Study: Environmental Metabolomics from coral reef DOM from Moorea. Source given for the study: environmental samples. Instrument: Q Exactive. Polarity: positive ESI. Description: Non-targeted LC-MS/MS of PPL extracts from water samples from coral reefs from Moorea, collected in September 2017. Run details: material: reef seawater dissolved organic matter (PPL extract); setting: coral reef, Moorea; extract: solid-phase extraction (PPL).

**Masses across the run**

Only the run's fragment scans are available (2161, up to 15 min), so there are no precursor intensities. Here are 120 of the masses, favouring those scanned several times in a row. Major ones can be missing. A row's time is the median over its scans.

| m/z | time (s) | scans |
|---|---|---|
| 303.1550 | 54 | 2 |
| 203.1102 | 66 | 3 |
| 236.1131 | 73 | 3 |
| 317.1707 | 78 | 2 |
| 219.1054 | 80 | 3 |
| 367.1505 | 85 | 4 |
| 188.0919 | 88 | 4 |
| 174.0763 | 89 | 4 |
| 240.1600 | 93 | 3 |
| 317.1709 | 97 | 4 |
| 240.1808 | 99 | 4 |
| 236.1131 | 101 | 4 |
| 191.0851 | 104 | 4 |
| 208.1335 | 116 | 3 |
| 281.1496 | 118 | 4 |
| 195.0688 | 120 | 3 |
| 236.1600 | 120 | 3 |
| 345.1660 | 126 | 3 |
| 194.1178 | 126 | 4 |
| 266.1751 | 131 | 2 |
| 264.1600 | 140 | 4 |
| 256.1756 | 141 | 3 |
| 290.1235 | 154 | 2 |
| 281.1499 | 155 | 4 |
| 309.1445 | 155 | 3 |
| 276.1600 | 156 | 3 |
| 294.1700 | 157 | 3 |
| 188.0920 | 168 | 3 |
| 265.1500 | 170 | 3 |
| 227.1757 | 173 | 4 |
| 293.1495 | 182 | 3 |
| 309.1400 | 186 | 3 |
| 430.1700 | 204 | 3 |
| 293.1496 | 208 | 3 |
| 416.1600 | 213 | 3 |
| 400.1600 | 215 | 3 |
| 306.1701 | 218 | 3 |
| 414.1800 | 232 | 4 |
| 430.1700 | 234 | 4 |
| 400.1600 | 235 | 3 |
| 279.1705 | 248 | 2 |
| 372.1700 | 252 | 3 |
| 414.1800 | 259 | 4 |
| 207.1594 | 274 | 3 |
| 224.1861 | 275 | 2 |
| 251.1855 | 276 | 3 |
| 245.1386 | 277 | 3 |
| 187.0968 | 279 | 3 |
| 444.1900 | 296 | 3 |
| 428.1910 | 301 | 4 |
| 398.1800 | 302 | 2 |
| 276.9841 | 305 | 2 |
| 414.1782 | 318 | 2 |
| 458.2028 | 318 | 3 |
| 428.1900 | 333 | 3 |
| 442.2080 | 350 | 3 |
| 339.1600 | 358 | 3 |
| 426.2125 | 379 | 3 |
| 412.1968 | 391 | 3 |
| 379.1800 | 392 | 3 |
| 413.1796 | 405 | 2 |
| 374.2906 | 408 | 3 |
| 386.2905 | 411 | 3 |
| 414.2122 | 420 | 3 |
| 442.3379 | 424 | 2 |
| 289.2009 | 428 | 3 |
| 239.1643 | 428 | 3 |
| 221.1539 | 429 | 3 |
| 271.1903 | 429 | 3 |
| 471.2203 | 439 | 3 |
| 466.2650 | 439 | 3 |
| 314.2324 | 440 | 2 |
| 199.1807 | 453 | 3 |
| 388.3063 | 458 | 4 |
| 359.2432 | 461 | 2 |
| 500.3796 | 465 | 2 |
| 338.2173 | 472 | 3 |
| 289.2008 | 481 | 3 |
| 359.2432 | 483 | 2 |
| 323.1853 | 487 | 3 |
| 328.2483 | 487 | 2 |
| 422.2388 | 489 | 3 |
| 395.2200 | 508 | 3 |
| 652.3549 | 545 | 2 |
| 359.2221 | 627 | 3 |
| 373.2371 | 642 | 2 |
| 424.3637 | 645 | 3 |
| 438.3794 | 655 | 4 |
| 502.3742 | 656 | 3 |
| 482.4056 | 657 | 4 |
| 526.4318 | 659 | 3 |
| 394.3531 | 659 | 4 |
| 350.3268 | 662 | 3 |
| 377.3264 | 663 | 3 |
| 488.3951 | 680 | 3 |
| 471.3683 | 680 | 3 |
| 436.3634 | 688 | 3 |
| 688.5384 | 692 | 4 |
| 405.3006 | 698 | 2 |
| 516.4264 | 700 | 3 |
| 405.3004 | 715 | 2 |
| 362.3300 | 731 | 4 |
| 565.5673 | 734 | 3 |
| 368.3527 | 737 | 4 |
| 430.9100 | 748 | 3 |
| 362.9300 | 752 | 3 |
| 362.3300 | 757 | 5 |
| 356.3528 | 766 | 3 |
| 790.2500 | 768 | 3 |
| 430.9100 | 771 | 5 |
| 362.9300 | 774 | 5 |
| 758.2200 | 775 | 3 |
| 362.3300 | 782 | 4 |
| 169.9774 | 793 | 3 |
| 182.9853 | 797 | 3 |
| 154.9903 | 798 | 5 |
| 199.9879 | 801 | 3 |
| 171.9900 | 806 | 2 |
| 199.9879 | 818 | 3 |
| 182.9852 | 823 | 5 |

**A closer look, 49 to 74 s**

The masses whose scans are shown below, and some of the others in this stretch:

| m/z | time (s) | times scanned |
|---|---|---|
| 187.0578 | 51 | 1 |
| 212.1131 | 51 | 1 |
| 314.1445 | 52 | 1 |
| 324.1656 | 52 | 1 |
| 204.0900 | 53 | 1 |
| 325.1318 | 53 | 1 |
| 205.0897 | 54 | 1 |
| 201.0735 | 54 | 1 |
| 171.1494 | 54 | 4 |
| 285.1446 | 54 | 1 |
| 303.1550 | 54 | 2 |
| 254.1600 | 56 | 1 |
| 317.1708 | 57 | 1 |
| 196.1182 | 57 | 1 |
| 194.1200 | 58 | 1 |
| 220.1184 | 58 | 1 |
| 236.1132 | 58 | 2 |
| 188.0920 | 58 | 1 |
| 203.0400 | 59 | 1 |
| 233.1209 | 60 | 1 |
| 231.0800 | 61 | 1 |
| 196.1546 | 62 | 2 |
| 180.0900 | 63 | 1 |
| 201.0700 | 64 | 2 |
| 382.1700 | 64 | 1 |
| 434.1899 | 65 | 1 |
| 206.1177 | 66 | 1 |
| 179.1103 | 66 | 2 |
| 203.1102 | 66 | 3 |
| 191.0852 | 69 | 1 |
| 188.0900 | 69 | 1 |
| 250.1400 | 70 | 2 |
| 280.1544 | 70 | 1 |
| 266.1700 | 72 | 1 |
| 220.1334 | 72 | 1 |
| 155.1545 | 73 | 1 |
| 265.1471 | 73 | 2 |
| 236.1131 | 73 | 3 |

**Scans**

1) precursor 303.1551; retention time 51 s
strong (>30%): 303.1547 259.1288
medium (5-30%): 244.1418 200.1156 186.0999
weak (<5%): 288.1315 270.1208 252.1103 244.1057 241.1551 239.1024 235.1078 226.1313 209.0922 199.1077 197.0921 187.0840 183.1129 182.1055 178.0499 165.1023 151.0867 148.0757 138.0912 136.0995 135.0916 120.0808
Likely formula C13H22N2O6 ([M+H]+, ion C13H23N2O6+). Likely class: Carboxylic acids and derivatives.
Fragment ions:
- m/z 151.0867 C8H11N2O+ loss of C5H12O5
- m/z 165.1023 C9H13N2O+ loss of C4H10O5
- m/z 183.1129 C9H15N2O2+ loss of C4H8O4
- m/z 197.0921 C9H13N2O3+ loss of C4H10O3
- m/z 199.1077 C9H15N2O3+ loss of C4H8O3
- m/z 259.1288 C11H19N2O5+ loss of C2H4O
- m/z 303.1547 precursor
Possible structures for C13H22N2O6 [M+H]+ (probability):
- 0.39 CN=C1CC(O)(CO)CC(NC(C(=O)O)C(C)O)=C1OC
- 0.14 COC1=C(NCC(C)O)CC(O)(CO)CC1=NCC(=O)O
- 0.10 Palythinol, COC1=C(NC(C)CO)CC(O)(CO)CC1=NCC(=O)O
- 0.37 something else

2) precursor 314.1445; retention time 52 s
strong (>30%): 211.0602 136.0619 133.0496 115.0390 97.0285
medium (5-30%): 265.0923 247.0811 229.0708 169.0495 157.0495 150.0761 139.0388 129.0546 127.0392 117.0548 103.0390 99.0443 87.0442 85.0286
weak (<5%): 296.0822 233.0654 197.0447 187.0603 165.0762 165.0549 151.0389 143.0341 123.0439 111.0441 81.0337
Likely formula C11H20O9 ([M+NH4]+, ion C11H24NO9+). Likely class: Organooxygen compounds.
Fragment ions:
- m/z 85.0286 C4H5O2+
- m/z 87.0442 C4H7O2+
- m/z 97.0285 C5H5O2+
- m/z 99.0443 C5H7O2+
- m/z 103.0390 C4H7O3+
- m/z 111.0441 C6H7O2+
- m/z 115.0390 C5H7O3+
- m/z 117.0548 C5H9O3+ loss of C6H15NO6
- m/z 127.0392 C6H7O3+
- m/z 129.0546 C6H9O3+
- m/z 133.0496 C5H9O4+ loss of C6H15NO5
- m/z 139.0388 C7H7O3+
- m/z 143.0341 C6H7O4+
- m/z 150.0761 C5H12NO4+ loss of C6H12O5
- m/z 151.0389 C8H7O3+
- m/z 157.0495 C7H9O4+
- m/z 165.0549 C9H9O3+
- m/z 169.0495 C8H9O4+
- m/z 211.0602 C10H11O5+
- m/z 229.0708 C10H13O6+
- m/z 247.0811 C10H15O7+
- m/z 265.0923 C10H17O8+

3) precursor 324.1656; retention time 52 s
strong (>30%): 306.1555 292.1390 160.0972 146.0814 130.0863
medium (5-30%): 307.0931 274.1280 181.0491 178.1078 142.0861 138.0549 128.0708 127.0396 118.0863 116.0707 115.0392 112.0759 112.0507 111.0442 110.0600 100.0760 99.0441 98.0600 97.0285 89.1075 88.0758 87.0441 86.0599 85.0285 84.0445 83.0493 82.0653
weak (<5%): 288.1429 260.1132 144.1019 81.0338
The ion is C13H26NO8+. Likely class: Organooxygen compounds.
Fragment ions:
- m/z 81.0338 C5H5O+
- m/z 82.0653 C5H8N+
- m/z 83.0493 C5H7O+
- m/z 84.0445 C4H6NO+
- m/z 85.0285 C4H5O2+
- m/z 86.0599 C4H8NO+
- m/z 87.0441 C4H7O2+
- m/z 88.0758 C4H10NO+
- m/z 97.0285 C5H5O2+
- m/z 98.0600 C5H8NO+
- m/z 99.0441 C5H7O2+
- m/z 100.0760 C5H10NO+
- m/z 110.0600 C6H8NO+
- m/z 111.0442 C6H7O2+
- m/z 112.0759 C6H10NO+
- m/z 115.0392 C5H7O3+
- m/z 116.0707 C5H10NO2+
- m/z 118.0863 C5H12NO2+
- m/z 127.0396 C6H7O3+
- m/z 128.0708 C6H10NO2+ loss of C7H16O6
- m/z 130.0863 C6H12NO2+ loss of C7H14O6
- m/z 138.0549 C7H8NO2+
- m/z 142.0861 C7H12NO2+ loss of C6H14O6
- m/z 144.1019 C7H14NO2+ loss of C6H12O6
- m/z 146.0814 C6H12NO3+ loss of C7H14O5
- m/z 160.0972 C7H14NO3+ loss of C6H12O5
- m/z 178.1078 C7H16NO4+ loss of C6H10O4
- m/z 260.1132 C11H18NO6+
- m/z 274.1280 C12H20NO6+
- m/z 292.1390 C12H22NO7+ loss of CH4O
- m/z 306.1555 C13H24NO7+ loss of H2O

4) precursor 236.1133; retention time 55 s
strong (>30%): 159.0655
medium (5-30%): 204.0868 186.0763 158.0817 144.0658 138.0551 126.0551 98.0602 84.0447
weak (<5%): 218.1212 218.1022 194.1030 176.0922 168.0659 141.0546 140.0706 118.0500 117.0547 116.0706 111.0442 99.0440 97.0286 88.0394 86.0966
Likely formula C9H17NO6 ([M+H]+, ion C9H18NO6+).
Fragment ions:
- m/z 84.0447 C4H6NO+ loss of C5H12O5
- m/z 98.0602 C5H8NO+ loss of C4H10O5
- m/z 117.0547 C5H9O3+ loss of C4H9NO3
- m/z 126.0551 C6H8NO2+
- m/z 138.0551 C7H8NO2+
- m/z 144.0658 C6H10NO3+ loss of C3H8O3
- m/z 158.0817 C7H12NO3+ loss of C2H6O3
- m/z 159.0655 C7H11O4+ loss of C2H7NO2
- m/z 168.0659 C8H10NO3+
- m/z 186.0763 C8H12NO4+
- m/z 204.0868 C8H14NO5+ loss of CH4O
- m/z 218.1022 C9H16NO5+ loss of H2O

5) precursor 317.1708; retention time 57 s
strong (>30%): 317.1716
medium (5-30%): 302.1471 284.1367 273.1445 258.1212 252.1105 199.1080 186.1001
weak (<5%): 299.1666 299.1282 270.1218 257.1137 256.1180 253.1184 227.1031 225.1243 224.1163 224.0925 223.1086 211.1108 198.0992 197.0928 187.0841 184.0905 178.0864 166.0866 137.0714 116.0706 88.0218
Likely formula C14H24N2O6 ([M+H]+, ion C14H25N2O6+). Likely class: Carboxylic acids and derivatives.
Fragment ions:
- m/z 116.0706 C5H10NO2+
- m/z 137.0714 C7H9N2O+ loss of C7H16O5
- m/z 197.0928 C9H13N2O3+ loss of C5H12O3
- m/z 198.0992 C9H14N2O3+•
- m/z 199.1080 C9H15N2O3+ loss of C5H10O3
- m/z 223.1086 C11H15N2O3+
- m/z 224.0925 C11H14NO4+
- m/z 224.1163 C11H16N2O3+•
- m/z 225.1243 C11H17N2O3+ loss of C3H8O3
- m/z 227.1031 C10H15N2O4+ loss of C4H10O2
- m/z 252.1105 C12H16N2O4+•
- m/z 253.1184 C12H17N2O4+
- m/z 256.1180 C12H18NO5+ loss of C2H7NO
- m/z 257.1137 C11H17N2O5+ loss of C3H8O
- m/z 258.1212 C11H18N2O5+•
- m/z 273.1445 C12H21N2O5+ loss of C2H4O
- m/z 284.1367 C13H20N2O5+•
- m/z 302.1471 C13H22N2O6+•
- m/z 317.1716 precursor

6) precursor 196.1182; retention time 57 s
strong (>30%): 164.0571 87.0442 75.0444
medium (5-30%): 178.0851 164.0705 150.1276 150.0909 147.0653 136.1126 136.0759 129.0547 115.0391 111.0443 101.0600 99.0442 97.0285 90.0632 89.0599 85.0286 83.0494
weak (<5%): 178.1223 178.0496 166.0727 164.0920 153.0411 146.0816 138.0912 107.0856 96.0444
Likely formula C7H14O5 ([M+NH4]+, ion C7H18NO5+). Likely class: Organooxygen compounds.
Fragment ions:
- m/z 75.0444 C3H7O2+ loss of C4H11NO3
- m/z 83.0494 C5H7O+
- m/z 85.0286 C4H5O2+
- m/z 87.0442 C4H7O2+
- m/z 89.0599 C4H9O2+ loss of C3H9NO3
- m/z 97.0285 C5H5O2+
- m/z 99.0442 C5H7O2+
- m/z 101.0600 C5H9O2+
- m/z 111.0443 C6H7O2+
- m/z 115.0391 C5H7O3+
- m/z 129.0547 C6H9O3+
- m/z 147.0653 C6H11O4+
Possible structures for C7H14O5 [M+NH4]+ (probability):
- 0.04 2-(dimethoxymethyl)oxolane-3,4-diol, COC(OC)C1OCC(O)C1O
- 0.03 5-(hydroxymethyl)-2,4-dimethoxyoxolan-3-ol, COC1OC(CO)C(OC)C1O
- 0.03 2-(hydroxymethyl)-4,5-dimethoxyoxolan-3-ol, COC1OC(CO)C(O)C1OC
- 0.90 something else

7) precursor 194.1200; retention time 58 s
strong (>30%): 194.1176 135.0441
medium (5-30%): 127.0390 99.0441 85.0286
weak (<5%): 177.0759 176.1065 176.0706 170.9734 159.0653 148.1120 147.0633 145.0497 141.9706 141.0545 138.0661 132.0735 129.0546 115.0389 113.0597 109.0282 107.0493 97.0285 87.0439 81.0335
The ion is C11H16NO2+.
Fragment ions:
- m/z 85.0286 C4H5O2+ loss of C7H11N
- m/z 97.0285 C5H5O2+ loss of C6H11N
- m/z 99.0441 C5H7O2+ loss of C6H9N
- m/z 107.0493 C7H7O+ loss of C4H9NO
- m/z 113.0597 C6H9O2+ loss of C5H7N
- m/z 135.0441 C8H7O2+ loss of C3H9N
- m/z 176.1065 C11H14NO+ loss of H2O
- m/z 194.1176 precursor

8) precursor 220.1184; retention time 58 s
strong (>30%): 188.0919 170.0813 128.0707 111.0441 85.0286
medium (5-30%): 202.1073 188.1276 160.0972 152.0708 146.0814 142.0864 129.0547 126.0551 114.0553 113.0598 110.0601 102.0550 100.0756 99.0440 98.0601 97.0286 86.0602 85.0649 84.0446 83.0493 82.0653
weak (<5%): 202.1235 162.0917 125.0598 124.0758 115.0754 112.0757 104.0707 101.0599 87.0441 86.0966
Likely formula C9H17NO5 ([M+H]+, ion C9H18NO5+). Likely class: Organooxygen compounds.
Fragment ions:
- m/z 82.0653 C5H8N+ loss of C4H10O5
- m/z 83.0493 C5H7O+ loss of C4H11NO4
- m/z 84.0446 C4H6NO+ loss of C5H12O4
- m/z 85.0286 C4H5O2+ loss of C5H13NO3
- m/z 85.0649 C5H9O+ loss of C4H9NO4
- m/z 86.0602 C4H8NO+ loss of C5H10O4
- m/z 97.0286 C5H5O2+
- m/z 98.0601 C5H8NO+ loss of C4H10O4
- m/z 99.0440 C5H7O2+ loss of C4H11NO3
- m/z 100.0756 C5H10NO+ loss of C4H8O4
- m/z 102.0550 C4H8NO2+ loss of C5H10O3
- m/z 110.0601 C6H8NO+
- m/z 111.0441 C6H7O2+
- m/z 113.0598 C6H9O2+ loss of C3H9NO3
- m/z 114.0553 C5H8NO2+ loss of C4H10O3
- m/z 124.0758 C7H10NO+
- m/z 126.0551 C6H8NO2+
- m/z 128.0707 C6H10NO2+ loss of C3H8O3
- m/z 129.0547 C6H9O3+ loss of C3H9NO2
- m/z 142.0864 C7H12NO2+ loss of C2H6O3
- m/z 146.0814 C6H12NO3+ loss of C3H6O2
- m/z 152.0708 C8H10NO2+
- m/z 160.0972 C7H14NO3+ loss of C2H4O2
- m/z 170.0813 C8H12NO3+
- m/z 188.0919 C8H14NO4+ loss of CH4O
- m/z 202.1073 C9H16NO4+ loss of H2O

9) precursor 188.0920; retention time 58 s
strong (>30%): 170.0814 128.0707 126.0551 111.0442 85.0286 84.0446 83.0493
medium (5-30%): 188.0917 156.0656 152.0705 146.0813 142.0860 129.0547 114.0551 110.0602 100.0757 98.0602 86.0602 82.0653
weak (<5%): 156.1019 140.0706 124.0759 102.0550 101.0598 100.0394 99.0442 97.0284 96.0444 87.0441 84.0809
The ion is C8H14NO4+. Likely class: Organooxygen compounds. Possibly formed in the source.
Fragment ions:
- m/z 82.0653 C5H8N+ loss of C3H6O4
- m/z 83.0493 C5H7O+ loss of C3H7NO3
- m/z 84.0446 C4H6NO+ loss of C4H8O3
- m/z 85.0286 C4H5O2+ loss of C4H9NO2
- m/z 86.0602 C4H8NO+ loss of C4H6O3
- m/z 98.0602 C5H8NO+ loss of C3H6O3
- m/z 100.0757 C5H10NO+ loss of C3H4O3
- m/z 110.0602 C6H8NO+ loss of C2H6O3
- m/z 111.0442 C6H7O2+ loss of C2H7NO2
- m/z 114.0551 C5H8NO2+ loss of C3H6O2
- m/z 124.0759 C7H10NO+ loss of CH2O2 + H2O
- m/z 126.0551 C6H8NO2+ loss of C2H6O2
- m/z 128.0707 C6H10NO2+ loss of C2H4O2
- m/z 129.0547 C6H9O3+ loss of C2H5NO
- m/z 142.0860 C7H12NO2+ loss of CH2O2
- m/z 146.0813 C6H12NO3+ loss of C2H2O
- m/z 152.0705 C8H10NO2+ loss of 2 H2O
- m/z 156.0656 C7H10NO3+ loss of CH4O
- m/z 170.0814 C8H12NO3+ loss of H2O
- m/z 188.0917 precursor

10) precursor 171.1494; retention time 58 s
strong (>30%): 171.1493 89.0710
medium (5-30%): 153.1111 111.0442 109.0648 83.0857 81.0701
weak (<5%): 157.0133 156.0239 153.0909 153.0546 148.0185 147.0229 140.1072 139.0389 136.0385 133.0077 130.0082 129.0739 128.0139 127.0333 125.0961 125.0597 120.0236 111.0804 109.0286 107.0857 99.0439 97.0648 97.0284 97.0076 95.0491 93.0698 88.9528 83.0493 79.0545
Likely formula C9H18N2O ([M+H]+, ion C9H19N2O+).
Fragment ions:
- m/z 79.0545 C6H7+
- m/z 81.0701 C6H9+ loss of C3H10N2O
- m/z 83.0493 C5H7O+ loss of C4H12N2
- m/z 83.0857 C6H11+ loss of C3H8N2O
- m/z 89.0710 C3H9N2O+ loss of C6H10
- m/z 93.0698 C7H9+
- m/z 97.0648 C6H9O+ loss of C3H10N2
- m/z 107.0857 C8H11+
- m/z 125.0961 C8H13O+ loss of CH6N2
- m/z 171.1493 precursor

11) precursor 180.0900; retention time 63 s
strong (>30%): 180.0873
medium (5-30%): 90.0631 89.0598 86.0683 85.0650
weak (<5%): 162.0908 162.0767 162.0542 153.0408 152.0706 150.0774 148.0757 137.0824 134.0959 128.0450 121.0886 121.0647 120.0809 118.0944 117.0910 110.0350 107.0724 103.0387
Fragments with one fitting formula: 152.0706 C8H10NO2+, 137.0824 C6H9N4+, 121.0647 C8H9O+, 120.0809 C8H10N+, 117.0910 C6H13O2+, 110.0350 C4H4N3O+, 85.0650 C5H9O+. No formula scored well. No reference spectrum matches.

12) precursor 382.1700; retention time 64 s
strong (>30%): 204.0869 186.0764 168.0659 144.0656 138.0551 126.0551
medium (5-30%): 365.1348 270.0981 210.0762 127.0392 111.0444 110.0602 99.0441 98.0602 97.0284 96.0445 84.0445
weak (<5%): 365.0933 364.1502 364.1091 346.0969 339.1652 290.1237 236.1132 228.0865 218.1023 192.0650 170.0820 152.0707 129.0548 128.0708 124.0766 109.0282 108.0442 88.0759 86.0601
Likely formula C15H27NO10 ([M+H]+, ion C15H28NO10+). Likely class: Organooxygen compounds.
Fragment ions:
- m/z 84.0445 C4H6NO+
- m/z 96.0445 C5H6NO+
- m/z 97.0284 C5H5O2+
- m/z 98.0602 C5H8NO+
- m/z 99.0441 C5H7O2+
- m/z 110.0602 C6H8NO+
- m/z 111.0444 C6H7O2+
- m/z 126.0551 C6H8NO2+
- m/z 127.0392 C6H7O3+
- m/z 138.0551 C7H8NO2+
- m/z 144.0656 C6H10NO3+
- m/z 168.0659 C8H10NO3+
- m/z 186.0764 C8H12NO4+ loss of C7H16O6
- m/z 204.0869 C8H14NO5+ loss of C7H14O5
- m/z 210.0762 C10H12NO4+
- m/z 270.0981 C12H16NO6+

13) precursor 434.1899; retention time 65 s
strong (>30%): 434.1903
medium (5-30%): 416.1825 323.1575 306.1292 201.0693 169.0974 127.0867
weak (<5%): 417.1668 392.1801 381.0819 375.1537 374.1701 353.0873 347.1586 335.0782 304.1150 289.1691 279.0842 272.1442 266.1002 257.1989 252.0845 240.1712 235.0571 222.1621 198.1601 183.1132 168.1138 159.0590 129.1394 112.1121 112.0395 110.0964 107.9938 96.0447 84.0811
Likely formula C17H31N5O4S2 ([M+H]+, ion C17H32N5O4S2+). Likely class: Carboxylic acids and derivatives.
Fragment ions:
- m/z 84.0811 C5H10N+
- m/z 96.0447 C5H6NO+
- m/z 110.0964 C7H12N+
- m/z 112.0395 C5H6NO2+
- m/z 112.1121 C7H14N+
- m/z 127.0867 C6H11N2O+
- m/z 129.1394 C7H17N2+
- m/z 159.0590 C6H11N2OS+
- m/z 168.1138 C8H14N3O+
- m/z 169.0974 C8H13N2O2+
- m/z 183.1132 C9H15N2O2+
- m/z 198.1601 C10H20N3O+
- m/z 240.1712 C12H22N3O2+ loss of C5H10N2O2S2
- m/z 266.1002 C9H20N3O2S2+ loss of C8H12N2O2
- m/z 289.1691 C12H25N4O2S+ loss of C5H7NO2S
- m/z 304.1150 C12H22N3O2S2+ loss of C5H10N2O2
- m/z 323.1575 C12H27N4O2S2+ loss of C5H5NO2
- m/z 434.1903 precursor

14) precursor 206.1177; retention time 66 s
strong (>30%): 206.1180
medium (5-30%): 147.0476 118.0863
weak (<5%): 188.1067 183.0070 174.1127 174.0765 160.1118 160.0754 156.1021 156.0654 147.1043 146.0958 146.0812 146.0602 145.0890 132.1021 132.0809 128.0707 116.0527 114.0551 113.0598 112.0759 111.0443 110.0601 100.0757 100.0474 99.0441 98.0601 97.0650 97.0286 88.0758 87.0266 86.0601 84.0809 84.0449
The ion is C12H16NO2+.
Fragment ions:
- m/z 84.0809 C5H10N+ loss of C7H6O2
- m/z 86.0601 C4H8NO+ loss of C8H8O
- m/z 88.0758 C4H10NO+ loss of C8H6O
- m/z 97.0286 C5H5O2+ loss of C7H11N
- m/z 97.0650 C6H9O+ loss of C6H7NO
- m/z 98.0601 C5H8NO+ loss of C7H8O
- m/z 99.0441 C5H7O2+ loss of C7H9N
- m/z 100.0757 C5H10NO+ loss of C7H6O
- m/z 110.0601 C6H8NO+ loss of C6H8O
- m/z 111.0443 C6H7O2+ loss of C6H9N
- m/z 112.0759 C6H10NO+ loss of C6H6O
- m/z 113.0598 C6H9O2+ loss of C6H7N
- m/z 114.0551 C5H8NO2+ loss of C7H8
- m/z 118.0863 C5H12NO2+ loss of C7H4
- m/z 128.0707 C6H10NO2+ loss of C6H6
- m/z 132.0809 C9H10N+ loss of C3H6O2
- m/z 146.0602 C9H8NO+ loss of C3H8O
- m/z 146.0958 C10H12N+ loss of C2H4O2
- m/z 156.1021 C8H14NO2+ loss of C4H2
- m/z 160.0754 C10H10NO+ loss of C2H6O
- m/z 160.1118 C11H14N+ loss of CH2O2
- m/z 188.1067 C12H14NO+ loss of H2O
- m/z 206.1180 precursor

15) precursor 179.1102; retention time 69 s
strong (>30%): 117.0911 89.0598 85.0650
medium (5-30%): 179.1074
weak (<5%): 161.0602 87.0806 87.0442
Ion C8H19O2S+; neutral C8H18O2S, RDBE 0; structure open.
Fragment ions:
- m/z 85.0650 C5H9O+
- m/z 87.0806 C5H11O+ loss of C3H8OS
- m/z 117.0911 C6H13O2+ loss of C2H6S

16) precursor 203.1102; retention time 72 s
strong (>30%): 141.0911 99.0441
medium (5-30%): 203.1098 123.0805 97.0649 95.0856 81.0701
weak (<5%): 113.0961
Tentative composition C10H19O2S+.
Fragment ions:
- m/z 81.0701 C6H9+ loss of C4H10O2S
- m/z 95.0856 C7H11+ loss of C3H8O2S
- m/z 97.0649 C6H9O+ loss of C4H10OS
- m/z 99.0441 C5H7O2+ loss of C5H12S
- m/z 123.0805 C8H11O+
- m/z 141.0911 C8H13O2+ loss of C2H6S
- m/z 203.1098 precursor

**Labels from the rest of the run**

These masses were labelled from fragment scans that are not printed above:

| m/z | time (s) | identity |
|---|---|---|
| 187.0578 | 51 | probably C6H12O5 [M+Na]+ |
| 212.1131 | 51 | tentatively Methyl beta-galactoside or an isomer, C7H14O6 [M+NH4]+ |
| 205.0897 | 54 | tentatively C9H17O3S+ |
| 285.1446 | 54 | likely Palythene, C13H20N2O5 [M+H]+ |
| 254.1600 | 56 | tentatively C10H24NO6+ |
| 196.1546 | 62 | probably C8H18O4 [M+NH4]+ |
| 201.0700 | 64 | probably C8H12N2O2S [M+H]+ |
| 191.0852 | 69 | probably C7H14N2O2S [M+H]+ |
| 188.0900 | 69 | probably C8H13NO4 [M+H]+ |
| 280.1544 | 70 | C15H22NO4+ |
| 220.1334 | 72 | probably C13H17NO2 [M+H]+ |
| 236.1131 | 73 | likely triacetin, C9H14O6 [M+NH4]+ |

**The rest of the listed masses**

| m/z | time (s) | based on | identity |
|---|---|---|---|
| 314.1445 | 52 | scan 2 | probably C11H20O9 [M+NH4]+ |
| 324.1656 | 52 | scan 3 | C13H26NO8+ |
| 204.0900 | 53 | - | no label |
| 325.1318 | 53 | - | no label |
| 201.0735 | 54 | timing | probably [M+Na]+ of the molecule that gives 196.1182 (C7H14O5) |
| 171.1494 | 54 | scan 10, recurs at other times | probably C9H18N2O [M+H]+ (perhaps background, or a peak's tail) |
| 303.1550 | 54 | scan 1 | probably C13H22N2O6 [M+H]+ |
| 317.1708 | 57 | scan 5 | probably C14H24N2O6 [M+H]+ |
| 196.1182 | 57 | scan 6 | probably C7H14O5 [M+NH4]+ |
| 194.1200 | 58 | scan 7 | C11H16NO2+ |
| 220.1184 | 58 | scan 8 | probably C9H17NO5 [M+H]+ |
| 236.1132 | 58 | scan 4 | probably C9H17NO6 [M+H]+ |
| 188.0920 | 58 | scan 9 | C8H14NO4+ |
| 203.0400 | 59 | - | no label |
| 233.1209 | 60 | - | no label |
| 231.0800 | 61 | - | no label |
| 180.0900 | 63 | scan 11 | no label |
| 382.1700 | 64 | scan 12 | probably C15H27NO10 [M+H]+ |
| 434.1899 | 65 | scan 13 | probably C17H31N5O4S2 [M+H]+ |
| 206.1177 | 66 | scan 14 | C12H16NO2+ |
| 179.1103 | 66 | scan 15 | C8H19O2S+ |
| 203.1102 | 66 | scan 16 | tentatively C10H19O2S+ |
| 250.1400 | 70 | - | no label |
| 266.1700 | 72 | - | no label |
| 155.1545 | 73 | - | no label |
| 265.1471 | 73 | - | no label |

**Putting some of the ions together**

- At 57 s, 2 masses probably come from one molecule, C7H14O5: 196.1182 [M+NH4]+ and 201.0735 [M+Na]+.